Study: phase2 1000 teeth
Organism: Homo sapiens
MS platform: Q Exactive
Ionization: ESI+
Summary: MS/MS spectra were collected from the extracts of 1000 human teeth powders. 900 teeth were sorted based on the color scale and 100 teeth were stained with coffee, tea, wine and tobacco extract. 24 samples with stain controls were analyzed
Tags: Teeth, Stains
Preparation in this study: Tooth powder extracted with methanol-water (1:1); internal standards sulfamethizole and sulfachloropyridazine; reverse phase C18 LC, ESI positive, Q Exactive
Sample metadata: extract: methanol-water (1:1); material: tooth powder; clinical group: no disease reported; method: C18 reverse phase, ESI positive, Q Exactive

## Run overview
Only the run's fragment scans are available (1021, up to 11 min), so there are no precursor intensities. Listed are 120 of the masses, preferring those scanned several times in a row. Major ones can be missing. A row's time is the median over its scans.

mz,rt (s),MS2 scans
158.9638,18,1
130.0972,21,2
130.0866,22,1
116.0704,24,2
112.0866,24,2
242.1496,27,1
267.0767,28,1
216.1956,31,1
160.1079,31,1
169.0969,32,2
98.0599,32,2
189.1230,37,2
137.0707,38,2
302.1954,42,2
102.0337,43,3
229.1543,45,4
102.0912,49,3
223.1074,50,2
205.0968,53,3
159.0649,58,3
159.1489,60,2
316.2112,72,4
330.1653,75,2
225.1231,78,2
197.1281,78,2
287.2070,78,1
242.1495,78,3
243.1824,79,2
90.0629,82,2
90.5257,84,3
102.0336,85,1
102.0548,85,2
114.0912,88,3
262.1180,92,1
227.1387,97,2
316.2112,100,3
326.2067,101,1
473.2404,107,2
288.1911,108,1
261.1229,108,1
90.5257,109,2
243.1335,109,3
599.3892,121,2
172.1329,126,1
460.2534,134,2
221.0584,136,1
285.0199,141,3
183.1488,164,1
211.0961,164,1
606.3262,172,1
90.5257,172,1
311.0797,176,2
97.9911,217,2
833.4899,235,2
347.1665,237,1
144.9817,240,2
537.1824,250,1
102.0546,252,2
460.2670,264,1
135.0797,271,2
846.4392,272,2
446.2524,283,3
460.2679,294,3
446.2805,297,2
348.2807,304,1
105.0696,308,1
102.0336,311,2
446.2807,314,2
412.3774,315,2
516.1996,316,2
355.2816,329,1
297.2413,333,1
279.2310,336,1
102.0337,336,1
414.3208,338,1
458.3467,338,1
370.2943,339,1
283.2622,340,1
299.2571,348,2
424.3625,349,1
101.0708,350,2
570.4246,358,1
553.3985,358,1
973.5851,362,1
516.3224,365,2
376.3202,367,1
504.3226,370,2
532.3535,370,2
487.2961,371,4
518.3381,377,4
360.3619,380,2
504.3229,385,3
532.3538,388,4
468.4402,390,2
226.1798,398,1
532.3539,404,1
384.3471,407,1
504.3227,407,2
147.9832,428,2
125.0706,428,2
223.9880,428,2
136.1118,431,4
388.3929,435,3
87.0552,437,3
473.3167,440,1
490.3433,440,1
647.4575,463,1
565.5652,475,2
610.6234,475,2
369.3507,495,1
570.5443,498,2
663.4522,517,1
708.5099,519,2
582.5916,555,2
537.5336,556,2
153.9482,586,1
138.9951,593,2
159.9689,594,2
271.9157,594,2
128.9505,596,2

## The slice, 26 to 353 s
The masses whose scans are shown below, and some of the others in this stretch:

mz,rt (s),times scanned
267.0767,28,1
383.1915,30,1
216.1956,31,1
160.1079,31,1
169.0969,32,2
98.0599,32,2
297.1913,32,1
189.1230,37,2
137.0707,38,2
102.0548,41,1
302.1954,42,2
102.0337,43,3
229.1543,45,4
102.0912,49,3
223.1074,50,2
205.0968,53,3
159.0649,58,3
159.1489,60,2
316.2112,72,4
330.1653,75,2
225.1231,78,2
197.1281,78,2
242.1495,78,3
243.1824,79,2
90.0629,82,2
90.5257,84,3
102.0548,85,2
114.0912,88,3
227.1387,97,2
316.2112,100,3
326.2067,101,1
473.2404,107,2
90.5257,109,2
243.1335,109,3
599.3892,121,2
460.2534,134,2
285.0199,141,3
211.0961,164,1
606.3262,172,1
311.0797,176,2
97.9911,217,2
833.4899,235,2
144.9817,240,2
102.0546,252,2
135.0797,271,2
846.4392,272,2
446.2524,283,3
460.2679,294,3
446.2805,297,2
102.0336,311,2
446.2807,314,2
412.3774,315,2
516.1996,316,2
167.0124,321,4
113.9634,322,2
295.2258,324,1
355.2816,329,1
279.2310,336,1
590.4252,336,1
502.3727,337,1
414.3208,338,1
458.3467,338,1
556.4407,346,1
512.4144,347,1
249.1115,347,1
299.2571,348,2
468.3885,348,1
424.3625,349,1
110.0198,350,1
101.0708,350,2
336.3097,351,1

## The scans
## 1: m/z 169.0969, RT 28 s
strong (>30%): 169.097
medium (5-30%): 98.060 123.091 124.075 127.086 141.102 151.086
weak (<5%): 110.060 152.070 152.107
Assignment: Ion formula C8H13N2O2+; adduct and structure open. Estimated probability 1.00.
Peak assignments:
  98.060 = C5H8NO+
  110.060 = C6H8NO+
  123.091 = C7H11N2+
  124.075 = C7H10NO+
  127.086 = C6H11N2O+
  141.102 = C7H13N2O+
  151.086 = C8H11N2O+
  152.070 = C8H10NO2+
  169.097 = C8H13N2O2+ (precursor)

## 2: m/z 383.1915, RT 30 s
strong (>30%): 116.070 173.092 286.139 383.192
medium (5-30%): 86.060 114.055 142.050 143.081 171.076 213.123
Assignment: Likely formula C17H26N4O6 ([M+H]+, ion C17H27N4O6+). Estimated probability 1.00. Class: Carboxylic acids and derivatives.
Peak assignments:
  86.060 = C4H8NO+
  114.055 = C5H8NO2+
  116.070 = C5H10NO2+
  142.050 = C6H8NO3+
  143.081 = C6H11N2O2+
  171.076 = C7H11N2O3+
  173.092 = C7H13N2O3+
  213.123 = C10H17N2O3+
  286.139 = C12H20N3O5+
  383.192 = C17H27N4O6+ (precursor)
Chance of each structure for C17H26N4O6 [M+H]+:
  O=C(O)C1CCCN1C(=O)CNC(=O)C1CC(O)CN1C(=O)C1CCCN1 (in silico) 22%
  not listed 78%

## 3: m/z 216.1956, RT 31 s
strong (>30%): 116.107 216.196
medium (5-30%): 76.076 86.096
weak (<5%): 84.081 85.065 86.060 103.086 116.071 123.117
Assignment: Likely formula C12H25NO2 ([M+H]+, ion C12H26NO2+). Estimated probability 0.98.
Peak assignments:
  76.076 = C3H10NO+
  84.081 = C5H10N+
  85.065 = C5H9O+
  86.096 = C5H12N+
  116.071 = C5H10NO2+
  116.107 = C6H14NO+
  123.117 = C9H15+
  216.196 = C12H26NO2+ (precursor)
Chance of each structure for C12H25NO2 [M+H]+:
  1-(2-hydroxypropyl)-2,2,6,6-tetramethylpiperidin-4-ol, CC(O)CN1C(C)(C)CC(O)CC1(C)C 9%
  1-(2-methoxyethyl)-2,2,6,6-tetramethylpiperidin-4-ol, COCCN1C(C)(C)CC(O)CC1(C)C 7%
  1-(3-hydroxypropyl)-2,2,6,6-tetramethylpiperidin-4-ol, CC1(C)CC(O)CC(C)(C)N1CCCO (in silico) 5%
  not listed 79%

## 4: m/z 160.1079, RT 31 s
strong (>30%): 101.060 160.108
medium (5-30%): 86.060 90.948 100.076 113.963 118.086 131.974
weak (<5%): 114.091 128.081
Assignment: Likely formula C6H13N3O2 ([M+H]+, ion C6H14N3O2+). Estimated probability 1.00. Class: Carboxylic acids and derivatives.
Peak assignments:
  86.060 = C4H8NO+
  100.076 = C5H10NO+
  101.060 = C5H9O2+
  118.086 = C5H12NO2+
  128.081 = C5H10N3O+
  160.108 = C6H14N3O2+ (precursor)
Chance of each structure for C6H13N3O2 [M+H]+:
  Guanidinobutyric acid methyl ester, COC(=O)CCCNC(=N)N 38%
  delta-guanidinovaleric acid, N=C(N)NCCCCC(=O)O 7%
  not listed 55%

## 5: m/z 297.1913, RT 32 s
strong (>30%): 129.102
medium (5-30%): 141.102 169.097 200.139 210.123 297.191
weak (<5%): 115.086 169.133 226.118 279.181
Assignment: Ion formula probably C14H25N4O3+. Estimated probability 0.86. Class: Carboxylic acids and derivatives.
Peak assignments:
  129.102 = C6H13N2O+
  141.102 = C7H13N2O+
  169.097 = C8H13N2O2+
  200.139 = C9H18N3O2+
  210.123 = C10H16N3O2+
  226.118 = C10H16N3O3+
  297.191 = C14H25N4O3+ (precursor)
Chance of each structure for C14H24N4O3 [M+H]+:
  CC1NC(=O)C(CCCCN)NC(=O)C2CCCN2C1=O 9%
  CC1NC(=O)C2CCCN2C(=O)C(CCCN)N(C)C1=O (in silico) 5%
  CC1NC(=O)C2CCCN2C(=O)C(CCCCN)NC1=O (in silico) 4%
  not listed 82%

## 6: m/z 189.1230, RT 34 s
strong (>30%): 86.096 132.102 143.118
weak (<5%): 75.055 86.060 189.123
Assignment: Likely formula C8H16N2O3 ([M+H]+, ion C8H17N2O3+). Estimated probability 0.98.
Peak assignments:
  86.096 = C5H12N+
  132.102 = C6H14NO2+
  143.118 = C7H15N2O+
  189.123 = C8H17N2O3+ (precursor)
Chance of each structure for C8H16N2O3 [M+H]+:
  Gly-Ile, CCC(C)C(NC(=O)CN)C(=O)O 16%
  Gly-Leu, CC(C)CC(NC(=O)CN)C(=O)O 12%
  not listed 72%

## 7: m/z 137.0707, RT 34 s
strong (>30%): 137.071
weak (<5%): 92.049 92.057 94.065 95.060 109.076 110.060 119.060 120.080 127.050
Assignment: Ion formula C7H9N2O+; adduct and structure open. Estimated probability 1.00.
Peak assignments:
  92.049 = C6H6N+
  94.065 = C6H8N+
  95.060 = C5H7N2+
  109.076 = C6H9N2+
  110.060 = C6H8NO+
  119.060 = C7H7N2+
  137.071 = C7H9N2O+ (precursor)

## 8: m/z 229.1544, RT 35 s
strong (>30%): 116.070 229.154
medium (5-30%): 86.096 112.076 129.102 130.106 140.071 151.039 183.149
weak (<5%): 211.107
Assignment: Likely formula C11H20N2O3 ([M+H]+, ion C11H21N2O3+). Estimated probability 0.97. Class: Carboxylic acids and derivatives.
Peak assignments:
  86.096 = C5H12N+
  112.076 = C6H10NO+
  116.070 = C5H10NO2+
  129.102 = C6H13N2O+
  140.071 = C7H10NO2+
  183.149 = C10H19N2O+
  229.154 = C11H21N2O3+ (precursor)

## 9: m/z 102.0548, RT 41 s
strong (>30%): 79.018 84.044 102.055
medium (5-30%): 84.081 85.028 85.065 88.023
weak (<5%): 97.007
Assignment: Likely formula C4H7NO2 ([M+H]+, ion C4H8NO2+). Estimated probability 0.99.
Peak assignments:
  84.044 = C4H6NO+
  85.028 = C4H5O2+
  102.055 = C4H8NO2+ (precursor)
Chance of each structure:
  .gamma.-Amino-.beta.-hydroxybutyric acid, NCC(O)CC(=O)O as [M+H-H2O]+ 19%
  4-aminobut-2-enoic acid, NCC=CC(=O)O as [M+H]+ 4%
  3-iminobutanoic acid, CC(=N)CC(=O)O as [M+H]+ 3%
  not listed 74%

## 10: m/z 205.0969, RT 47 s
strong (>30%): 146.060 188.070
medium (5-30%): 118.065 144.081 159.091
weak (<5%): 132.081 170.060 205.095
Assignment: [M+H]+ of Tryptophan (C11H12N2O2); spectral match. NC(Cc1c[nH]c2ccccc12)C(=O)O Alternative with the same formula: O=C(O)CNCc1c[nH]c2ccccc12. Belongs to Organoheterocyclic compounds > Indoles and derivatives.
Peak assignments:
  118.065 = C8H8N+
  132.081 = C9H10N+
  144.081 = C10H10N+
  146.060 = C9H8NO+
  159.091 = C10H11N2+
  170.060 = C11H8NO+
  188.070 = C11H10NO2+
  205.095 = C11H13N2O2+ (precursor)

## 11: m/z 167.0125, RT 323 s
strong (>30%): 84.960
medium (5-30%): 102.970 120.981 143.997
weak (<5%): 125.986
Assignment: Reads as inorganic or metal-containing ion. Estimated probability 0.80.

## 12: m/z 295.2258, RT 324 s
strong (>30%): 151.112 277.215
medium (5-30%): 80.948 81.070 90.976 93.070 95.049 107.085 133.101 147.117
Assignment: A weak lead: FA 18:3;O, C18H30O3, [M+H]+. Estimated probability 0.54.
Peak assignments:
  81.070 = C6H9+
  93.070 = C7H9+
  95.049 = C6H7O+
  107.085 = C8H11+
  133.101 = C10H13+
  147.117 = C11H15+
  151.112 = C10H15O+
  277.215 = C18H29O2+

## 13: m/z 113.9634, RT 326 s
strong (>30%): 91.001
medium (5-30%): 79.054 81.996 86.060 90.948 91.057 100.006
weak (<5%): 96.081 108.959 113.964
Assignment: Unknown.

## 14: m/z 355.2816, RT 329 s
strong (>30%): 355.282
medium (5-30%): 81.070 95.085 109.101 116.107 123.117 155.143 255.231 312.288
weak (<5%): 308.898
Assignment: Ion formula probably C21H39O4+. Estimated probability 0.51.
Peak assignments:
  81.070 = C6H9+
  95.085 = C7H11+
  109.101 = C8H13+
  123.117 = C9H15+
  155.143 = C10H19O+
  255.231 = C16H31O2+
  355.282 = C21H39O4+ (precursor)

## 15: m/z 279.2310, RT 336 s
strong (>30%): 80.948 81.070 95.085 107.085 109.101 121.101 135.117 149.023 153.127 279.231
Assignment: A weak lead: FA 18:2;O, C18H32O3, [M+H-H2O]+. Estimated probability 0.52.
Peak assignments:
  81.070 = C6H9+
  95.085 = C7H11+
  107.085 = C8H11+
  109.101 = C8H13+
  121.101 = C9H13+
  135.117 = C10H15+
  153.127 = C10H17O+
  279.231 = C18H31O2+ (precursor)

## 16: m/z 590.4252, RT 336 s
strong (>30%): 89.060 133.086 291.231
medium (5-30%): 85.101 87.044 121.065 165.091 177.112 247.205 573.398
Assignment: Tentatively CCCCCCCCCc1ccc(OCCOCCOCCOCCOCCOCCOCCOCCO)cc1 or a related isomer (C31H56O9, [M+NH4]+). Estimated probability 0.52.
Peak assignments:
  85.101 = C6H13+
  87.044 = C4H7O2+
  121.065 = C8H9O+
  165.091 = C10H13O2+
  247.205 = C17H27O+
  291.231 = C19H31O2+
  573.398 = C31H57O9+
Chance of each structure for C31H56O9 [M+NH4]+:
  CCCCCCCCCc1ccc(OCCOCCOCCOCCOCCOCCOCCOCCO)cc1 30%
  CCCCCCC(C)(C)c1ccc(OCCOCCOCCOCCOCCOCCOCCOCCO)cc1 20%
  not listed 50%

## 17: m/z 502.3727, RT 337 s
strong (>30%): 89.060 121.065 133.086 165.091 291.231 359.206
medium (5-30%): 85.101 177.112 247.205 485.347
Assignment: Likely formula C27H48O7 ([M+NH4]+, ion C27H52NO7+). Estimated probability 1.00. Class: Benzene and substituted derivatives.
Peak assignments:
  85.101 = C6H13+
  121.065 = C8H9O+
  165.091 = C10H13O2+
  247.205 = C17H27O+
  359.206 = C18H31O7+
  485.347 = C27H49O7+
Chance of each structure for C27H48O7 [M+NH4]+:
  CCCCCCC(C)(C)c1ccc(OCCOCCOCCOCCOCCOCCO)cc1 21%
  CCCCCCCCCc1ccc(OCCOCCOCCOCCOCCOCCO)cc1 14%
  not listed 65%

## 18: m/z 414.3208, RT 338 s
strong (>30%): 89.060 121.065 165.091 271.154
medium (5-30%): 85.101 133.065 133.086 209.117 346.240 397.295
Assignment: Likely formula C23H40O5 ([M+NH4]+, ion C23H44NO5+). Estimated probability 0.99.
Peak assignments:
  85.101 = C6H13+
  121.065 = C8H9O+
  133.065 = C9H9O+
  165.091 = C10H13O2+
  209.117 = C12H17O3+
  271.154 = C14H23O5+
  397.295 = C23H41O5+

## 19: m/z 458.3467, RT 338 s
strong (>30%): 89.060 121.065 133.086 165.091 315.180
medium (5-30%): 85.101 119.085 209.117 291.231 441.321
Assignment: Likely formula C25H44O6 ([M+NH4]+, ion C25H48NO6+). Estimated probability 1.00. Class: Benzene and substituted derivatives.
Peak assignments:
  85.101 = C6H13+
  119.085 = C9H11+
  121.065 = C8H9O+
  165.091 = C10H13O2+
  209.117 = C12H17O3+
  315.180 = C16H27O6+
  441.321 = C25H45O6+
Chance of each structure for C25H44O6 [M+NH4]+:
  CCCCCCC(C)(C)c1ccc(OCCOCCOCCOCCOCCO)cc1 28%
  CCCCCCCCCc1ccc(OCCOCCOCCOCCOCCO)cc1 14%
  not listed 58%

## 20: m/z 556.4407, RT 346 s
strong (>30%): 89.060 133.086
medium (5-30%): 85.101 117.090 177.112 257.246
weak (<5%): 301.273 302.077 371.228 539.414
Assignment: Tentatively Octaethylene glycol monododecyl ether, CCCCCCCCCCCCOCCOCCOCCOCCOCCOCCOCCOCCO or a related isomer (C28H58O9, [M+NH4]+). Estimated probability 0.58. Class: Organooxygen compounds.
Peak assignments:
  85.101 = C6H13+
  89.060 = C4H9O2+
  117.090 = C6H13O2+
  133.086 = C6H13O3+
  177.112 = C8H17O4+
  257.246 = C16H33O2+
  371.228 = C16H35O9+
  539.414 = C28H59O9+

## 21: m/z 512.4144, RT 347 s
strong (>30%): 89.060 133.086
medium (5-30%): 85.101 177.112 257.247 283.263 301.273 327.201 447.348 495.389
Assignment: Tentatively Dodecylheptaglycol, CCCCCCCCCCCCOCCOCCOCCOCCOCCOCCOCCO or a related isomer (C26H54O8, [M+NH4]+). Estimated probability 0.69. Class: Organooxygen compounds.
Peak assignments:
  85.101 = C6H13+
  89.060 = C4H9O2+
  133.086 = C6H13O3+
  177.112 = C8H17O4+
  257.247 = C16H33O2+
  327.201 = C14H31O8+
  495.389 = C26H55O8+

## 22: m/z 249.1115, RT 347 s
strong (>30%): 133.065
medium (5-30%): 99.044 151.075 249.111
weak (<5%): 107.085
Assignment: Likely formula C14H16O4 ([M+H]+, ion C14H17O4+). Estimated probability 0.74.
Peak assignments:
  99.044 = C5H7O2+
  133.065 = C9H9O+
  151.075 = C9H11O2+
  249.111 = C14H17O4+ (precursor)

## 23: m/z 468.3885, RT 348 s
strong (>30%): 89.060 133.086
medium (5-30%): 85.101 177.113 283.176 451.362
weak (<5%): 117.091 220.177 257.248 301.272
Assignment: Likely formula C24H50O7 ([M+NH4]+, ion C24H54NO7+). Estimated probability 0.82.
Peak assignments:
  85.101 = C6H13+
  283.176 = C12H27O7+
  451.362 = C24H51O7+
Chance of each structure for C24H50O7 [M+NH4]+:
  Hexaethylene glycol monododecyl ether, CCCCCCCCCCCCOCCOCCOCCOCCOCCOCCO 38%
  CCCCCCCCCCC(C)OCCOCCOCCOCCOCCOCCO (in silico) 5%
  not listed 57%

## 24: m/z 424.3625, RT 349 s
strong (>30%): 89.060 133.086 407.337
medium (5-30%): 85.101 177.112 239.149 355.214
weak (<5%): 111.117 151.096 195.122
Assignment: [M+NH4]+ of C22H46O6; probably Laureth-5, CCCCCCCCCCCCOCCOCCOCCOCCOCCO or a near isomer. Estimated probability 0.81. Class: Organooxygen compounds.
Peak assignments:
  85.101 = C6H13+
  239.149 = C10H23O6+
  407.337 = C22H47O6+

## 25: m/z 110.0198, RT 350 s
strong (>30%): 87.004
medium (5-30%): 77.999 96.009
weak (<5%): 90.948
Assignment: Reads as inorganic or metal-containing ion. A better scan would help confirm this. Estimated probability 0.90.

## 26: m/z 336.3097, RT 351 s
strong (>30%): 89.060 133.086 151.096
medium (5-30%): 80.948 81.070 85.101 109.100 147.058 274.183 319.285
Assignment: [M+NH4]+ of C18H38O4; probably Triethylene Glycol Monododecyl Ether, CCCCCCCCCCCCOCCOCCOCCO or a near isomer. Estimated probability 0.71. Class: Organooxygen compounds.
Peak assignments:
  81.070 = C6H9+
  85.101 = C6H13+
  109.100 = C8H13+
  151.096 = C6H15O4+

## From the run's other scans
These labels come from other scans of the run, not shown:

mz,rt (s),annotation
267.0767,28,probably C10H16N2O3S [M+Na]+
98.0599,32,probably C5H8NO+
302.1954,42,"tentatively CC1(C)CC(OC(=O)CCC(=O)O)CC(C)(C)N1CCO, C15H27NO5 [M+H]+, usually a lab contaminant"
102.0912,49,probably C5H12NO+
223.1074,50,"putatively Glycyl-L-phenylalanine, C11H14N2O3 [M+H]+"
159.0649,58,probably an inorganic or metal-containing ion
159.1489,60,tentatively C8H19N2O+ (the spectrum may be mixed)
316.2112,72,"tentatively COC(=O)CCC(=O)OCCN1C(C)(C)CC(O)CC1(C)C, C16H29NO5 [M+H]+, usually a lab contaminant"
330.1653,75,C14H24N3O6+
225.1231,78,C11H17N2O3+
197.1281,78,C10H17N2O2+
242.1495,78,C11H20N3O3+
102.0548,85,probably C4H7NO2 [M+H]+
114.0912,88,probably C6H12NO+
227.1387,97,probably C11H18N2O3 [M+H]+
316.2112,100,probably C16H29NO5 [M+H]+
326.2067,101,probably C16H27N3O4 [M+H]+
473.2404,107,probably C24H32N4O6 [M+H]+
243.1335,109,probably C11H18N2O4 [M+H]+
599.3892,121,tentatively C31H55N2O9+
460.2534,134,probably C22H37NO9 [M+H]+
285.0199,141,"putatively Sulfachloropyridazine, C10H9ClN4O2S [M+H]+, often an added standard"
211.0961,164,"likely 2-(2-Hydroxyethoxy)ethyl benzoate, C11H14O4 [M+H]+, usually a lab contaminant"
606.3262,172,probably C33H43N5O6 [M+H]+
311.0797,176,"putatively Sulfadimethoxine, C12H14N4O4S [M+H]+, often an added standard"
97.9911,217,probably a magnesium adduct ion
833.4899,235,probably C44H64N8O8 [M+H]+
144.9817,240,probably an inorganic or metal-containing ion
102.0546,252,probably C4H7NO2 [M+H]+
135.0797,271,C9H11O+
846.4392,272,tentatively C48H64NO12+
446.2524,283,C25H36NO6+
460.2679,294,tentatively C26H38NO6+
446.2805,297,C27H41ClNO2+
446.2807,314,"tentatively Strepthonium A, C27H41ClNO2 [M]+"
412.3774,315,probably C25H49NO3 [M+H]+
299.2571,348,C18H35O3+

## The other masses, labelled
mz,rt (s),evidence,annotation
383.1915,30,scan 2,probably C17H26N4O6 [M+H]+
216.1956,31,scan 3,probably C12H25NO2 [M+H]+
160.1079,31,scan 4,probably C6H13N3O2 [M+H]+
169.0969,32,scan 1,C8H13N2O2+
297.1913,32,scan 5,tentatively C14H25N4O3+
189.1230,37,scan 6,probably C8H16N2O3 [M+H]+
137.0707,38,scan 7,C7H9N2O+
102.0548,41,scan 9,probably C4H7NO2 [M+H]+
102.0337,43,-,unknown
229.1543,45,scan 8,probably C11H20N2O3 [M+H]+
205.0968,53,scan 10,"putatively Tryptophan or an isomer, C11H12N2O2 [M+H]+"
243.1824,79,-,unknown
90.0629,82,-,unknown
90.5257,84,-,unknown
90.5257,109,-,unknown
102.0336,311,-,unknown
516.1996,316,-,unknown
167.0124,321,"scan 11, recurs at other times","probably an inorganic or metal-containing ion (perhaps background, or a peak's tail)"
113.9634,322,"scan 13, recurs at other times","unknown (perhaps background, or a peak's tail)"
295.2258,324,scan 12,"tentatively FA 18:3;O, C18H30O3 [M+H]+"
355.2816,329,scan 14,tentatively C21H39O4+
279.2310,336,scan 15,"tentatively FA 18:2;O, C18H32O3 [M+H-H2O]+"
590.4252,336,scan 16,"tentatively CCCCCCCCCc1ccc(OCCOCCOCCOCCOCCOCCOCCOCCO)cc1 or an isomer, C31H56O9 [M+NH4]+, usually a lab contaminant"
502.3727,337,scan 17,"probably C27H48O7 [M+NH4]+, in a PEG-type series, so probably a contaminant"
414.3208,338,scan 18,"probably C23H40O5 [M+NH4]+, in a PEG-type series, so probably a contaminant"
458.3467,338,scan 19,"probably C25H44O6 [M+NH4]+, in a PEG-type series, so probably a contaminant"
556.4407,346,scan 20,"tentatively Octaethylene glycol monododecyl ether or an isomer, C28H58O9 [M+NH4]+, usually a lab contaminant"
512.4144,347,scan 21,"tentatively Dodecylheptaglycol or an isomer, C26H54O8 [M+NH4]+, usually a lab contaminant"
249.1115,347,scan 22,probably C14H16O4 [M+H]+
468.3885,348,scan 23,probably C24H50O7 [M+NH4]+
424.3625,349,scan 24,"likely Laureth-5 or an isomer, C22H46O6 [M+NH4]+, usually a lab contaminant"
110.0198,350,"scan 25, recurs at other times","probably an inorganic or metal-containing ion (perhaps background, or a peak's tail)"
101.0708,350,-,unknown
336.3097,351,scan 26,"likely Triethylene Glycol Monododecyl Ether or an isomer, C18H38O4 [M+NH4]+, usually a lab contaminant"